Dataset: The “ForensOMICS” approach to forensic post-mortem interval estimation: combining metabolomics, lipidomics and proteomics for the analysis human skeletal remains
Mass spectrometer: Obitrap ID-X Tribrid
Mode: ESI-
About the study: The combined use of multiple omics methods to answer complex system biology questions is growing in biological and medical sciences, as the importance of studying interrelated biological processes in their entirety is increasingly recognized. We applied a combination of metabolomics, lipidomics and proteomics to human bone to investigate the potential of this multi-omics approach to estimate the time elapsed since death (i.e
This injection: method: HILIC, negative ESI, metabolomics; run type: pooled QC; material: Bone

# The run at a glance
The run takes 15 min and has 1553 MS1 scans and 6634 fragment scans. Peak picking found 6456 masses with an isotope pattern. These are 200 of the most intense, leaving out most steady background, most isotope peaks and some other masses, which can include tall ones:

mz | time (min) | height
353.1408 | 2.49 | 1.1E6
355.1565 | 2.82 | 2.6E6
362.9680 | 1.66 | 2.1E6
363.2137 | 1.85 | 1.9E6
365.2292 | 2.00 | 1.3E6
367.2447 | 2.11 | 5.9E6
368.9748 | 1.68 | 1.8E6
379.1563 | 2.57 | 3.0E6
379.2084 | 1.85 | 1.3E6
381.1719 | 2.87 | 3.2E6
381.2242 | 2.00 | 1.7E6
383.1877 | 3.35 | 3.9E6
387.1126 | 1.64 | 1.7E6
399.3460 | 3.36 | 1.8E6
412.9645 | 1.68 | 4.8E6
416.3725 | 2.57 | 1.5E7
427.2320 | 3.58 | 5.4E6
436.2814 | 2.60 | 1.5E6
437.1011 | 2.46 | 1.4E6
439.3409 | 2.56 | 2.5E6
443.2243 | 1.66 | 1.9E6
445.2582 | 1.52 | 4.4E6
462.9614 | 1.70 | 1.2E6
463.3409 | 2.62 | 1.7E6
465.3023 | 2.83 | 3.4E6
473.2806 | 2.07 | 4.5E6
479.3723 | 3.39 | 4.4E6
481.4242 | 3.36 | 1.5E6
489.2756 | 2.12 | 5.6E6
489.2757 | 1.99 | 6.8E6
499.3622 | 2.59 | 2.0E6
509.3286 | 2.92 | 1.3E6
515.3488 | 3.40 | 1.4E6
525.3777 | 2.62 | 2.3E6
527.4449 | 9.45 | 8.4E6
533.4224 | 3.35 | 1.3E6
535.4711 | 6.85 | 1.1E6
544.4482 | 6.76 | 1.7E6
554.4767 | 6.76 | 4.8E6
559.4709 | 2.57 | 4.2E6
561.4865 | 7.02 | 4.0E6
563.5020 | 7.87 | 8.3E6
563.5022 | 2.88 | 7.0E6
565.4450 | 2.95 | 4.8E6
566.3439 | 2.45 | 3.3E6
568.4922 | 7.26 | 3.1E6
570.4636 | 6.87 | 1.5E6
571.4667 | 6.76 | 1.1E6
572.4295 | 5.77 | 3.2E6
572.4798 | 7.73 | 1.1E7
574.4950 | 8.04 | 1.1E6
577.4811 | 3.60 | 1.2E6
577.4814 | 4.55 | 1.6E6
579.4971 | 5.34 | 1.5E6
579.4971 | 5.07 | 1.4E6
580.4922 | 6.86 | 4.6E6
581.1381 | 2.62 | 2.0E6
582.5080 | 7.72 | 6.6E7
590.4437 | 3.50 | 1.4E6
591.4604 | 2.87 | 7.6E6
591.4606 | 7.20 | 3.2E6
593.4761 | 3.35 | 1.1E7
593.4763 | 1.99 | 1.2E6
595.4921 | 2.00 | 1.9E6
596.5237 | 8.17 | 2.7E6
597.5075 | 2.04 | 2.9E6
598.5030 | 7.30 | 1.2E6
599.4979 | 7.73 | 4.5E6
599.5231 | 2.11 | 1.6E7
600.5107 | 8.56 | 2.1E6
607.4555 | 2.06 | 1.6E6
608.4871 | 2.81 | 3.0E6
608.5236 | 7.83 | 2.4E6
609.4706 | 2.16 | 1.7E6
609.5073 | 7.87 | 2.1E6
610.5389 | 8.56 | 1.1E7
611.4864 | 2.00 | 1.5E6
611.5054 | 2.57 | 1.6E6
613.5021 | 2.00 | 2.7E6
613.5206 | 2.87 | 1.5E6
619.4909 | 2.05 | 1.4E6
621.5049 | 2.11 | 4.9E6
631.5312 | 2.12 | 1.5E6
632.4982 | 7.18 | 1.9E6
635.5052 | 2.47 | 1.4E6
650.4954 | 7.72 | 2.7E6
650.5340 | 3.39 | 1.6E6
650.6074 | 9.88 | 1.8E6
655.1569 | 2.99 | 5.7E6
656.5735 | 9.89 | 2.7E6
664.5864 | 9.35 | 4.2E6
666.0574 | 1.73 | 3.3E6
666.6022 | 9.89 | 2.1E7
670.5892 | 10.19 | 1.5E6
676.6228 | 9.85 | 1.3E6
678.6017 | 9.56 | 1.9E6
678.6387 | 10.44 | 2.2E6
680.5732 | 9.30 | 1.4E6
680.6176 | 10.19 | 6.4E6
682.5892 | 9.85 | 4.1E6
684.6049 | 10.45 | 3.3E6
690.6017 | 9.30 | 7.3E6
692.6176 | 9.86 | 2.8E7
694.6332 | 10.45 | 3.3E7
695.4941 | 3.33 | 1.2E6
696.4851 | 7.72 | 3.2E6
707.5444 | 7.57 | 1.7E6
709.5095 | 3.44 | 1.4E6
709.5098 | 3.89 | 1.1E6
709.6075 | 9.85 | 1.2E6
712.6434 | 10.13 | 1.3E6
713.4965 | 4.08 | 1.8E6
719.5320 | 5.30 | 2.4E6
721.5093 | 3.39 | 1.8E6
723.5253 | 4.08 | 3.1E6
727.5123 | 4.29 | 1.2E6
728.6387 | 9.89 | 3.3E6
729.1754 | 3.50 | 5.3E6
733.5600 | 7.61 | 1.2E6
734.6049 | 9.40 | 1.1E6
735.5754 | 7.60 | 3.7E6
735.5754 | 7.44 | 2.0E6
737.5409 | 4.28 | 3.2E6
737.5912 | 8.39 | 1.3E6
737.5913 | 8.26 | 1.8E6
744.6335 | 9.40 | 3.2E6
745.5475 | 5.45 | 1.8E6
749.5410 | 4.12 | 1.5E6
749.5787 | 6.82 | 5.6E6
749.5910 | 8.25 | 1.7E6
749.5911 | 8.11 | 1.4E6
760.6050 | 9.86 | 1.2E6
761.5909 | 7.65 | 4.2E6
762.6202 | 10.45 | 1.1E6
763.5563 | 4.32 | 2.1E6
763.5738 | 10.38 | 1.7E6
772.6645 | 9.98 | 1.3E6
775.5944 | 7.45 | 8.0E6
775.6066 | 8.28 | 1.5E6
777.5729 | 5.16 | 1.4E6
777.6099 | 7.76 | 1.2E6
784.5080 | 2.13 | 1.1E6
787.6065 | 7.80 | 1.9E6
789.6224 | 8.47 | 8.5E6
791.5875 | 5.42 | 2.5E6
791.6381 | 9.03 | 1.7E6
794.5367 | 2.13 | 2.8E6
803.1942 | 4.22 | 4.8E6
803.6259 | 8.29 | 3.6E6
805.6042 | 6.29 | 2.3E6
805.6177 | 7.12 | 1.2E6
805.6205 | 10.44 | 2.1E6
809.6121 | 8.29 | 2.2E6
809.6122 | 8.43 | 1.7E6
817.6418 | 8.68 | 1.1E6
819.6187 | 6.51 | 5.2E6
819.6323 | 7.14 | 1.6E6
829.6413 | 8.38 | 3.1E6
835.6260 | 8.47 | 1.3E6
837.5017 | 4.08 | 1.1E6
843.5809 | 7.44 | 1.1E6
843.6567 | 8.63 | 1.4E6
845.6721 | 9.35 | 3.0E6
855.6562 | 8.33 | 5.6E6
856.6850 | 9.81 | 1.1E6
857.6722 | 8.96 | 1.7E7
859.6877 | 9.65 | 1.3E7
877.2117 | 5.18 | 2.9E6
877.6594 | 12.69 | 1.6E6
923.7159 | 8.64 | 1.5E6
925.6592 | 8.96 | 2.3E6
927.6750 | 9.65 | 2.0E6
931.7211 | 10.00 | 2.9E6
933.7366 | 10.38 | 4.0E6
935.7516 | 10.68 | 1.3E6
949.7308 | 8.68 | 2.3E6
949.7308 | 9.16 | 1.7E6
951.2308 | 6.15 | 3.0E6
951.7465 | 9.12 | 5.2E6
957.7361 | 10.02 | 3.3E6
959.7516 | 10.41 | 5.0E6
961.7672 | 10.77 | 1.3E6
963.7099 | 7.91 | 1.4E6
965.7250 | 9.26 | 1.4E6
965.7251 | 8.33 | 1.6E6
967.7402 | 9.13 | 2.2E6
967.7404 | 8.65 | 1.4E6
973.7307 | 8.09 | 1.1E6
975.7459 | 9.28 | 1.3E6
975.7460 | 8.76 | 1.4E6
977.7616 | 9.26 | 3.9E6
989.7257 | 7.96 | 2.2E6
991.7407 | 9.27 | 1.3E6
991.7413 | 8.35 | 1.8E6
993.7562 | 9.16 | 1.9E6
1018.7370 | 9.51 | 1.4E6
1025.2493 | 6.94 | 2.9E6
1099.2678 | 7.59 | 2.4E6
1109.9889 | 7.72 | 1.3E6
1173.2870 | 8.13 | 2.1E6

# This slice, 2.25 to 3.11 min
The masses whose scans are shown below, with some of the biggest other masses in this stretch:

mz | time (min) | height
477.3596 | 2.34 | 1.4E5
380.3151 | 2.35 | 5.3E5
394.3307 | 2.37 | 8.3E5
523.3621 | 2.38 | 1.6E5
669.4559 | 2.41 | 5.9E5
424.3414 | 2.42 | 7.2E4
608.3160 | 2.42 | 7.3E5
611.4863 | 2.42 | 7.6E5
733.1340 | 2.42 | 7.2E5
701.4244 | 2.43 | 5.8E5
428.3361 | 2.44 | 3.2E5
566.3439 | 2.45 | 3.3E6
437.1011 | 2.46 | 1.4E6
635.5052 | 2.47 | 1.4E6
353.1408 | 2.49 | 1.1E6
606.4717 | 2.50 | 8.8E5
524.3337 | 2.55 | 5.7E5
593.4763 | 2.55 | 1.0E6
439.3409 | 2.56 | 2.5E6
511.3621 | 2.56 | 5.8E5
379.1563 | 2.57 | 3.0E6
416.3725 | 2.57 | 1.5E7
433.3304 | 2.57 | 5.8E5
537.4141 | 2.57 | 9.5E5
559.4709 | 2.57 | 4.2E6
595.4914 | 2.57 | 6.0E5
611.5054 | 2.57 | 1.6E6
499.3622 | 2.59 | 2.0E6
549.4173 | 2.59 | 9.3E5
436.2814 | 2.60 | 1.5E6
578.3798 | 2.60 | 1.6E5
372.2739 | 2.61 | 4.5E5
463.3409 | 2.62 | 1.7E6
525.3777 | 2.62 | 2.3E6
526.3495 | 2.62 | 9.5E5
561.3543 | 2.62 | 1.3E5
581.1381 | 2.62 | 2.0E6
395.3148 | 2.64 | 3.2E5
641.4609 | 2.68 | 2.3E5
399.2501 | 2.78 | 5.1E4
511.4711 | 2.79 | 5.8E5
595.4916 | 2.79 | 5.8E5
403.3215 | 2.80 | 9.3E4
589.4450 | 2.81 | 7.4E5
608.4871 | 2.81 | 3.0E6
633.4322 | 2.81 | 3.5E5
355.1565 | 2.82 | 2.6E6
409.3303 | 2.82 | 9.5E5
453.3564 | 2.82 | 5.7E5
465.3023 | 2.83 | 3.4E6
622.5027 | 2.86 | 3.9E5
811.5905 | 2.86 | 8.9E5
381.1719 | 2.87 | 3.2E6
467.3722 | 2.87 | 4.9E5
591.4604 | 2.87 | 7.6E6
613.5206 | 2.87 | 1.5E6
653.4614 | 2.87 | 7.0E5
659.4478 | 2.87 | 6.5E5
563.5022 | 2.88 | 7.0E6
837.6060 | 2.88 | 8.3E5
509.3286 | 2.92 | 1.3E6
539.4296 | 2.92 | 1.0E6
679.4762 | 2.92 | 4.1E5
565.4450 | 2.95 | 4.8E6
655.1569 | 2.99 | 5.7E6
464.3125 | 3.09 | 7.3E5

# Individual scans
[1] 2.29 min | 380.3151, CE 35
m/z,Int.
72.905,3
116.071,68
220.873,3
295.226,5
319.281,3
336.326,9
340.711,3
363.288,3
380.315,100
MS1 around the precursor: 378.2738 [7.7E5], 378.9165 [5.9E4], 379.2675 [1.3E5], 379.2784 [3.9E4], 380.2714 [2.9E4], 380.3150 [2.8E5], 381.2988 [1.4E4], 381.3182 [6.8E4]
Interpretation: Likely formula C23H43NO3 ([M-H]-, ion C23H42NO3-). (p = 0.96). Likely class: Carboxylic acids and derivatives.
Peaks: 116.071 C5H10NO2- | 295.226 C18H31O3- (loss of C5H11N) | 336.326 C22H42NO- (loss of CO2) | 363.288 C23H39O3- (loss of NH3) | 380.315 precursor

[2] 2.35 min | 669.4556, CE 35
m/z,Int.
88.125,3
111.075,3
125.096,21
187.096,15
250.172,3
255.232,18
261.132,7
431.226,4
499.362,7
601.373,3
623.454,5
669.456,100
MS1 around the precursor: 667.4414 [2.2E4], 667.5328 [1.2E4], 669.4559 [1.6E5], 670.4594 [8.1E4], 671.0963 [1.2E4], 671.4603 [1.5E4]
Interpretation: The ion is C37H65O10-. (p = 0.99).
Peaks: 125.096 C8H13O- | 187.096 C9H15O4- | 255.232 C16H31O2- | 261.132 C12H21O6- | 431.226 C21H35O9- | 499.362 C28H51O7- | 623.454 C36H63O8- (loss of CH2O2) | 669.456 precursor

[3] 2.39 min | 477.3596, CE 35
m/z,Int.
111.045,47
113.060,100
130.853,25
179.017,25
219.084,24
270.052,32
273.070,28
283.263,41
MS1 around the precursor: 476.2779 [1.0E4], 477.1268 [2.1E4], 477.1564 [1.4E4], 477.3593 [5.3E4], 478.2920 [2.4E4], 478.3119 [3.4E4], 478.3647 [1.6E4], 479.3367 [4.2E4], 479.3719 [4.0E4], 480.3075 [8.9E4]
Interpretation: The ion is C29H49O5-. Another ion of the same compound would help confirm this. (p = 0.94).
Peaks: 111.045 C6H7O2- | 113.060 C6H9O2- | 283.263 C18H35O2-

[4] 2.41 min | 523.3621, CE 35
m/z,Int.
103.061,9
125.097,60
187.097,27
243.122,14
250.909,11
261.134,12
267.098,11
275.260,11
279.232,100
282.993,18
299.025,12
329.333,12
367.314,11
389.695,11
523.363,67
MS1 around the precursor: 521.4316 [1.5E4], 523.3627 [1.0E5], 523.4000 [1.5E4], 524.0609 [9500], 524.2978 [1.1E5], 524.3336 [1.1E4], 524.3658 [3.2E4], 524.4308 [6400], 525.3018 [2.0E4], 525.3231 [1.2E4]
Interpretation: The ion is C30H51O7-. (p = 0.99). Likely class: Glycerolipids.
Peaks: 125.097 C8H13O- | 187.097 C9H15O4- | 243.122 C12H19O5- | 261.134 C12H21O6- | 275.260 C16H35O3- | 279.232 C18H31O2- | 523.363 precursor

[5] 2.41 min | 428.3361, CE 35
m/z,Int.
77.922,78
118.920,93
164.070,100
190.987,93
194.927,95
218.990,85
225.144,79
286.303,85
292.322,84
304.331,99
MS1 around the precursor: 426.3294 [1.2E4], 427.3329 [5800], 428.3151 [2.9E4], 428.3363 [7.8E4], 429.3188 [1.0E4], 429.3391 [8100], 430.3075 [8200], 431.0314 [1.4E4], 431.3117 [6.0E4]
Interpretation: Best ion formula, uncertain: C24H46NO5-. Another ion of the same compound would help confirm this. Some main peaks are unassigned, so the spectrum may be mixed.

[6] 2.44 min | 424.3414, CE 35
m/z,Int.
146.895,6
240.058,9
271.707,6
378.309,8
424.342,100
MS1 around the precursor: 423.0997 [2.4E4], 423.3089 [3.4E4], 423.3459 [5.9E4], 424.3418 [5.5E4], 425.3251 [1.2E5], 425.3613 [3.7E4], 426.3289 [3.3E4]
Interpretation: Best ion formula, uncertain: C25H46NO4-. A better scan would help confirm this.

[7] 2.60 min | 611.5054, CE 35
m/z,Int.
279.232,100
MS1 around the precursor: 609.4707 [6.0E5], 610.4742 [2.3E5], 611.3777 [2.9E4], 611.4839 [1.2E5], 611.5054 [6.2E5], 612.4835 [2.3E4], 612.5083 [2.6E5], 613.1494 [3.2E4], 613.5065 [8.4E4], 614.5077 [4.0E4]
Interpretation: Likely formula C40H68O4 ([M-H]-, ion C40H67O4-). (p = 0.81).
Peaks: 279.232 C18H31O2-

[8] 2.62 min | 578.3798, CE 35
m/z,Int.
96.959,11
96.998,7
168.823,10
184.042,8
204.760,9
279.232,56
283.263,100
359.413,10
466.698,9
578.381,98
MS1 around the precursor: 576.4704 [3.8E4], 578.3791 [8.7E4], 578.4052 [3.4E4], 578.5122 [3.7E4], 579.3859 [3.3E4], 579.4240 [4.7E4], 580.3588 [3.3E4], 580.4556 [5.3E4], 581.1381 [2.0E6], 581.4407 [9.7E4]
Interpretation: Best ion formula, uncertain: C29H57NO8P-. A better scan would help confirm this. (p = 0.73).
Peaks: 279.232 C18H31O2- | 283.263 C18H35O2- | 578.381 precursor

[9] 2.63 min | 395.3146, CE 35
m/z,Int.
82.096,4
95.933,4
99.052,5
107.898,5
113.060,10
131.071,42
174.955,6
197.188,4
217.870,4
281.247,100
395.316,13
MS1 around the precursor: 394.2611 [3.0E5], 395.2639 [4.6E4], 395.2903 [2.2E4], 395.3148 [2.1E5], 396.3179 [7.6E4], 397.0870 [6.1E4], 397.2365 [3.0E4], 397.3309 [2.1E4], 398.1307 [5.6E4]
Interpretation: Best ion formula, uncertain: C24H43O4-. A better scan would help confirm this. (p = 0.85).
Chance of each structure for C24H44O4 [M-H]-: 3-[(Z)-octadec-9-enoyl]oxyhexanoic acid, CCCCCCCCC=CCCCCCCCC(=O)OC(CCC)CC(=O)O: 0.07 | 3,3-dimethyl-2-[(Z)-octadec-9-enoyl]oxybutanoic acid, CCCCCCCCC=CCCCCCCCC(=O)OC(C(=O)O)C(C)(C)C: 0.06 | other: 0.87
Peaks: 113.060 C6H9O2- | 131.071 C6H11O3- | 281.247 C18H33O2- | 395.316 precursor

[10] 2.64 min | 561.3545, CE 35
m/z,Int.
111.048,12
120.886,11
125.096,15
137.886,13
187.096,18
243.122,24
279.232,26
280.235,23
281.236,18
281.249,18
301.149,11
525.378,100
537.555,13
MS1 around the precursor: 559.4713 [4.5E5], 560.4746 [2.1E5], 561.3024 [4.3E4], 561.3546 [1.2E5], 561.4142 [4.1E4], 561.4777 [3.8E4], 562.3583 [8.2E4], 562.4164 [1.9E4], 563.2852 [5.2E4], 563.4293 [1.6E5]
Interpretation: Best ion formula, uncertain: C30H54ClO7-. The spectrum may be mixed.
Peaks: 125.096 C8H13O- | 187.096 C9H15O4- | 243.122 C12H19O5- | 279.232 C18H31O2- | 281.249 C18H33O2- | 525.378 C30H53O7- (loss of HCl)

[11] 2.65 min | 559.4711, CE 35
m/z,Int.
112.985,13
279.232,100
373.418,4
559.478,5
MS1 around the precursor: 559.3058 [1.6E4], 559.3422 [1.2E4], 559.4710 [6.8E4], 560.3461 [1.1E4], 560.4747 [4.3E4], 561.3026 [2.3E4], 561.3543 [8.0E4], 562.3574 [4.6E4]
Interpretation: Best ion formula, uncertain: C36H63O4-. (p = 0.59).
Peaks: 279.232 C18H31O2-

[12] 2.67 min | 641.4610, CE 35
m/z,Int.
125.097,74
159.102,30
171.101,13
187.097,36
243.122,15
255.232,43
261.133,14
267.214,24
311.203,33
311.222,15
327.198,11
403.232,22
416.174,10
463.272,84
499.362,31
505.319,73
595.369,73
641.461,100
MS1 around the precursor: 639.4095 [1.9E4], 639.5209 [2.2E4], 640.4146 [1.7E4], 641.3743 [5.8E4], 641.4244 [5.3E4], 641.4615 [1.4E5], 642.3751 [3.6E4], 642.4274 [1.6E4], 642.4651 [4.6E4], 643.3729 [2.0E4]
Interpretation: The ion is C36H65O9-. (p = 0.99). Likely class: Fatty Acyls.
Peaks: 125.097 C8H13O- | 159.102 C8H15O3- | 171.101 C9H15O3- | 187.097 C9H15O4- | 243.122 C12H19O5- | 255.232 C16H31O2- | 261.133 C12H21O6- | 311.222 C18H31O4- | 403.232 C20H35O8- | 499.362 C28H51O7- | 641.461 precursor

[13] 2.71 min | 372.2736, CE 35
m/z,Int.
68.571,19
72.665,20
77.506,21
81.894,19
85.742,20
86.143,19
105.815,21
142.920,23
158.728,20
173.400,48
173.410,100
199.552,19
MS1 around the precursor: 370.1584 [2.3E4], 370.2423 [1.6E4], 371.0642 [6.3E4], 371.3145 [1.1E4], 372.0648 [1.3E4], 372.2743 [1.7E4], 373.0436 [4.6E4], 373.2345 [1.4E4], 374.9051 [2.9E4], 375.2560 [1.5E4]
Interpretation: Best ion formula, uncertain: C20H38NO5-. A better scan would help confirm this. Some main peaks are unassigned, so the spectrum may be mixed.

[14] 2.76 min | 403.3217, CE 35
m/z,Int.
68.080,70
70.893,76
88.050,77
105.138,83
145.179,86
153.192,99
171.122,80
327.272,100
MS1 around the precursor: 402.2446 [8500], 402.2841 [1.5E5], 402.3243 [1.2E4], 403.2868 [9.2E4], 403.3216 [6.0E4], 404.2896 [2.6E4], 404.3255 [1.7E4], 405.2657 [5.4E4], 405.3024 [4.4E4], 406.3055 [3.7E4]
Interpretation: Best ion formula, uncertain: C26H43O3-. Another ion of the same compound would help confirm this. Some main peaks are unassigned, so the spectrum may be mixed. The spectrum may be mixed.

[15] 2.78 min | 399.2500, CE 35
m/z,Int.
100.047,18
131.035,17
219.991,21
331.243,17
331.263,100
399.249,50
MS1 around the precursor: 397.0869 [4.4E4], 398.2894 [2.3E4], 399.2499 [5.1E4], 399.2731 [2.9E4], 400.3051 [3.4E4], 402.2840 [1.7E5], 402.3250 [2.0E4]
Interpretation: Ranked ion formulas (unconfirmed): C25H35O4-, score 0.21.

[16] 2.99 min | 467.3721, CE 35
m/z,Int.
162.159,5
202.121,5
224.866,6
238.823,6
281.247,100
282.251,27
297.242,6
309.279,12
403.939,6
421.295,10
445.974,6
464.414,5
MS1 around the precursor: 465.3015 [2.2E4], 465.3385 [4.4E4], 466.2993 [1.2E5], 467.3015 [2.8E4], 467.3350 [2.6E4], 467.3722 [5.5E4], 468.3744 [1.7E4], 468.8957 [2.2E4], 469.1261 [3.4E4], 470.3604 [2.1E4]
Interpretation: Best ion formula, uncertain: C28H51O5-. A better scan would help confirm this. (p = 0.70).
Peaks: 281.247 C18H33O2- | 297.242 C18H33O3- | 309.279 C20H37O2-

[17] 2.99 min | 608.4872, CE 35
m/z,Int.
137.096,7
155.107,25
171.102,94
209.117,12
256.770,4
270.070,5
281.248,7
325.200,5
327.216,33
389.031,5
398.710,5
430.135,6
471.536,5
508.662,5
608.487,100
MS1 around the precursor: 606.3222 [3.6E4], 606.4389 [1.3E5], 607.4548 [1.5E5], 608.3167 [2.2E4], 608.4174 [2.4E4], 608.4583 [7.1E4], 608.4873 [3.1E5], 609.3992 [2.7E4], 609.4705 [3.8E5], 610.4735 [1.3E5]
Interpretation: Ranked ion formulas (unconfirmed): C36H66NO6-, score 0.58. Top candidate: [M-H]- of C36H67NO6. Under C36H66NO6-: assigned ions: 327.216 C18H31O5-, 325.200 C18H29O5-, 281.248 C18H33O2-, 209.117 C12H17O3-, 171.102 C9H15O3-, 155.107 C9H15O2-, 137.096 C9H13O-.

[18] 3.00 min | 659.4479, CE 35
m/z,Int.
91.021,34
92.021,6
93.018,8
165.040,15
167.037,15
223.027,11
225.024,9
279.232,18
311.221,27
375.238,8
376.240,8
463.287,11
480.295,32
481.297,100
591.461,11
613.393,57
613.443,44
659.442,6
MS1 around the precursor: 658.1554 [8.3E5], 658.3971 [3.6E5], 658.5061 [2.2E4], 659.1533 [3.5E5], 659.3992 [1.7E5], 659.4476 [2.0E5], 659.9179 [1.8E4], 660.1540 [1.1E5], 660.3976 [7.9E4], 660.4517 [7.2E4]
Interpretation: Ranked ion formulas (unconfirmed): C34H63N2O10-, score 0.21. Mass differences fit CH2O2 to 613.443. The spectrum may be mixed.

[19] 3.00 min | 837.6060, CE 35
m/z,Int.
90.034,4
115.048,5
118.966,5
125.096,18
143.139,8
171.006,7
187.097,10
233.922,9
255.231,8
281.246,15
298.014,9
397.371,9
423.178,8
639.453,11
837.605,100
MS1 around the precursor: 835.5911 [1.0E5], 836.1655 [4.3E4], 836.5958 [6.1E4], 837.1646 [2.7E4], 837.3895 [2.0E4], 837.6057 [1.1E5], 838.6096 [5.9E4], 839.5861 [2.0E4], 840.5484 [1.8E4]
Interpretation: Likely formula C48H86O11 ([M-H]-, ion C48H85O11-). A better scan would help confirm this. (p = 0.76).
Peaks: 125.096 C8H13O- | 187.097 C9H15O4- | 255.231 C16H31O2- | 281.246 C18H33O2- | 397.371 C25H49O3- | 837.605 precursor

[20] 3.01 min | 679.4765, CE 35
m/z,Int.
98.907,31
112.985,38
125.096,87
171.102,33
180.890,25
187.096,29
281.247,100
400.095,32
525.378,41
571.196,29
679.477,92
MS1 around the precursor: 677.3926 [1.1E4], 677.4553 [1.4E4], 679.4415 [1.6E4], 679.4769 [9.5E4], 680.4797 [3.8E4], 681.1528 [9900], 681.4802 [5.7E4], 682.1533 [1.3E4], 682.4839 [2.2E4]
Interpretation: The ion is C39H67O9-. (p = 0.96). Likely class: Glycerolipids. A better scan would help confirm this.
Peaks: 125.096 C8H13O- | 171.102 C9H15O3- | 187.096 C9H15O4- | 281.247 C18H33O2- | 525.378 C30H53O7- | 679.477 precursor

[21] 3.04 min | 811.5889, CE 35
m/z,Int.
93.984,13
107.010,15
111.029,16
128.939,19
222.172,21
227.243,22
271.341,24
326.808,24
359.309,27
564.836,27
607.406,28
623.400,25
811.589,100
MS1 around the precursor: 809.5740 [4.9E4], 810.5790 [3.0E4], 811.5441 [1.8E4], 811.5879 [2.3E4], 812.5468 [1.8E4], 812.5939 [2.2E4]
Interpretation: Best ion formula, uncertain: C46H83O11-. A better scan would help confirm this. Some main peaks are unassigned, so the spectrum may be mixed.

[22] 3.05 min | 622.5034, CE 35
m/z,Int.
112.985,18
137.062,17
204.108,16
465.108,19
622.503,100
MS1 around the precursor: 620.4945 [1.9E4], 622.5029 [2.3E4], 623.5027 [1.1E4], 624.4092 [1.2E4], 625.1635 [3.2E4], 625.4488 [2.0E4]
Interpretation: Best ion formula, uncertain: C37H68NO6-. A better scan would help confirm this.

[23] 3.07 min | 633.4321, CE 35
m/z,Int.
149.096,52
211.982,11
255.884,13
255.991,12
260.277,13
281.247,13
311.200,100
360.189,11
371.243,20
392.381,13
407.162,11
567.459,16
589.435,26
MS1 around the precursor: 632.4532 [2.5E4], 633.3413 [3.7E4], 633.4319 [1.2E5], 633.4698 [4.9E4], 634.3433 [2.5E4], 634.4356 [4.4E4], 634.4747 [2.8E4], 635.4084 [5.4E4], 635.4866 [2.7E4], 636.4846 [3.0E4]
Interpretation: Best ion formula, uncertain: C35H62NaO8-. Another ion of the same compound would help confirm this. (p = 0.67).
Peaks: 149.096 C10H13O-

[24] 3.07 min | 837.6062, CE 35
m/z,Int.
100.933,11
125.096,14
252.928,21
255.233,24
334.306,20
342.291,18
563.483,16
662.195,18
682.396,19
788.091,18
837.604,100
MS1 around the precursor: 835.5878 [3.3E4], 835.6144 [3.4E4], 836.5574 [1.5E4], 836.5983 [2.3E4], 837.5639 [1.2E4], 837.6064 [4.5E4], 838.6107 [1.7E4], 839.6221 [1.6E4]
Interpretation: Best ion formula, uncertain: C48H85O11-. A better scan would help confirm this.

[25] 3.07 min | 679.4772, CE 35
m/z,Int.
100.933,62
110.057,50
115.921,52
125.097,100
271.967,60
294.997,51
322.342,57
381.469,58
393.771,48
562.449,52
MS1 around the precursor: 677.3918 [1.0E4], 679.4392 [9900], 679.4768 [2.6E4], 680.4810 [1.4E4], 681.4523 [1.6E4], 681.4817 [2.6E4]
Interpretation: The ion is C39H67O9-. A better scan would help confirm this. Some main peaks are unassigned, so the spectrum may be mixed.

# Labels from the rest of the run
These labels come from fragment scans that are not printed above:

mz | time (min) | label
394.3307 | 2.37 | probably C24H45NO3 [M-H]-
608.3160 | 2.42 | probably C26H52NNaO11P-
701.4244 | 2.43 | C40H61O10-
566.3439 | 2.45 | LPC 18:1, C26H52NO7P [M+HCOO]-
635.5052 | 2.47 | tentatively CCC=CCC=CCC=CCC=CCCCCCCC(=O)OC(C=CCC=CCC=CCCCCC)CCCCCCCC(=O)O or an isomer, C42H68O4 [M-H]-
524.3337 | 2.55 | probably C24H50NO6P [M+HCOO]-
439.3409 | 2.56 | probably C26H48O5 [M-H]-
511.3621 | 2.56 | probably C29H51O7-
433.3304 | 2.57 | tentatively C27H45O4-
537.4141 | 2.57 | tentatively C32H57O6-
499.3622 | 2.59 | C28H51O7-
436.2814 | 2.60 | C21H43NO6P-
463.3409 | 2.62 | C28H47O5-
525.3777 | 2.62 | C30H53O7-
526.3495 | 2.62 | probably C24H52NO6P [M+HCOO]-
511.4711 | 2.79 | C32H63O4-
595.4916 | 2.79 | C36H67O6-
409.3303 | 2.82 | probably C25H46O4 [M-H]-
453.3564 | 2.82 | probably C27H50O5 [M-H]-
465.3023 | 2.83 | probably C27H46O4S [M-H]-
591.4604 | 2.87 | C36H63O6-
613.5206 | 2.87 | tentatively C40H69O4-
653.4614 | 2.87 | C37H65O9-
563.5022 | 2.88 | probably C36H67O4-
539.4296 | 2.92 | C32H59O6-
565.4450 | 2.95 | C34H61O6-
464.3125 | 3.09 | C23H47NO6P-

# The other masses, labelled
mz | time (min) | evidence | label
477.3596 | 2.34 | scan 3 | probably C29H49O5-
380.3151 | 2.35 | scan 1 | probably C23H43NO3 [M-H]-
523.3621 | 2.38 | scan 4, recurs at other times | C30H51O7- (perhaps background, or a peak's tail)
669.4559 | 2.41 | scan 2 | C37H65O10-
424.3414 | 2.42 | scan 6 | tentatively C25H46NO4-
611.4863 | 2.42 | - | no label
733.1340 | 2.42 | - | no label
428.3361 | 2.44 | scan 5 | tentatively C24H46NO5- (the spectrum may be mixed)
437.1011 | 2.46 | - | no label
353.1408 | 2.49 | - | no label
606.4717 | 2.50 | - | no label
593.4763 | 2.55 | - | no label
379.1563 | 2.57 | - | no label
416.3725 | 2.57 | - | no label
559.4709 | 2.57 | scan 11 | tentatively C36H63O4-
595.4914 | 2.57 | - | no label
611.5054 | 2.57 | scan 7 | probably C40H68O4 [M-H]-
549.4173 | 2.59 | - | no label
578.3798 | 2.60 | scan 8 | tentatively C29H57NO8P-
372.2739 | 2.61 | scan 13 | tentatively C20H38NO5- (the spectrum may be mixed)
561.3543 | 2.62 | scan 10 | tentatively C30H54ClO7- (the spectrum may be mixed)
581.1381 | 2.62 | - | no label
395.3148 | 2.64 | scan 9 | tentatively C24H43O4-
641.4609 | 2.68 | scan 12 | C36H65O9-
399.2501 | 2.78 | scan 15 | no label
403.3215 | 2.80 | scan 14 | tentatively C26H43O3- (the spectrum may be mixed)
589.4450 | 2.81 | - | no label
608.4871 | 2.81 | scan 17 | no label
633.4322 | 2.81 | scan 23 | tentatively C35H62NaO8-
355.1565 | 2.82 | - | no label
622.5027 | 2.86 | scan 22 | tentatively C37H68NO6-
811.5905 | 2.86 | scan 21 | tentatively C46H83O11- (the spectrum may be mixed)
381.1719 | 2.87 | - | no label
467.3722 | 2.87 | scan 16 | tentatively C28H51O5-
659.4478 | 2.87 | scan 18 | no label
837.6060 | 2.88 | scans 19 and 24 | probably C48H86O11 [M-H]-
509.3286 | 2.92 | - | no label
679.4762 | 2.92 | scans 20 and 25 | probably C39H67O9-
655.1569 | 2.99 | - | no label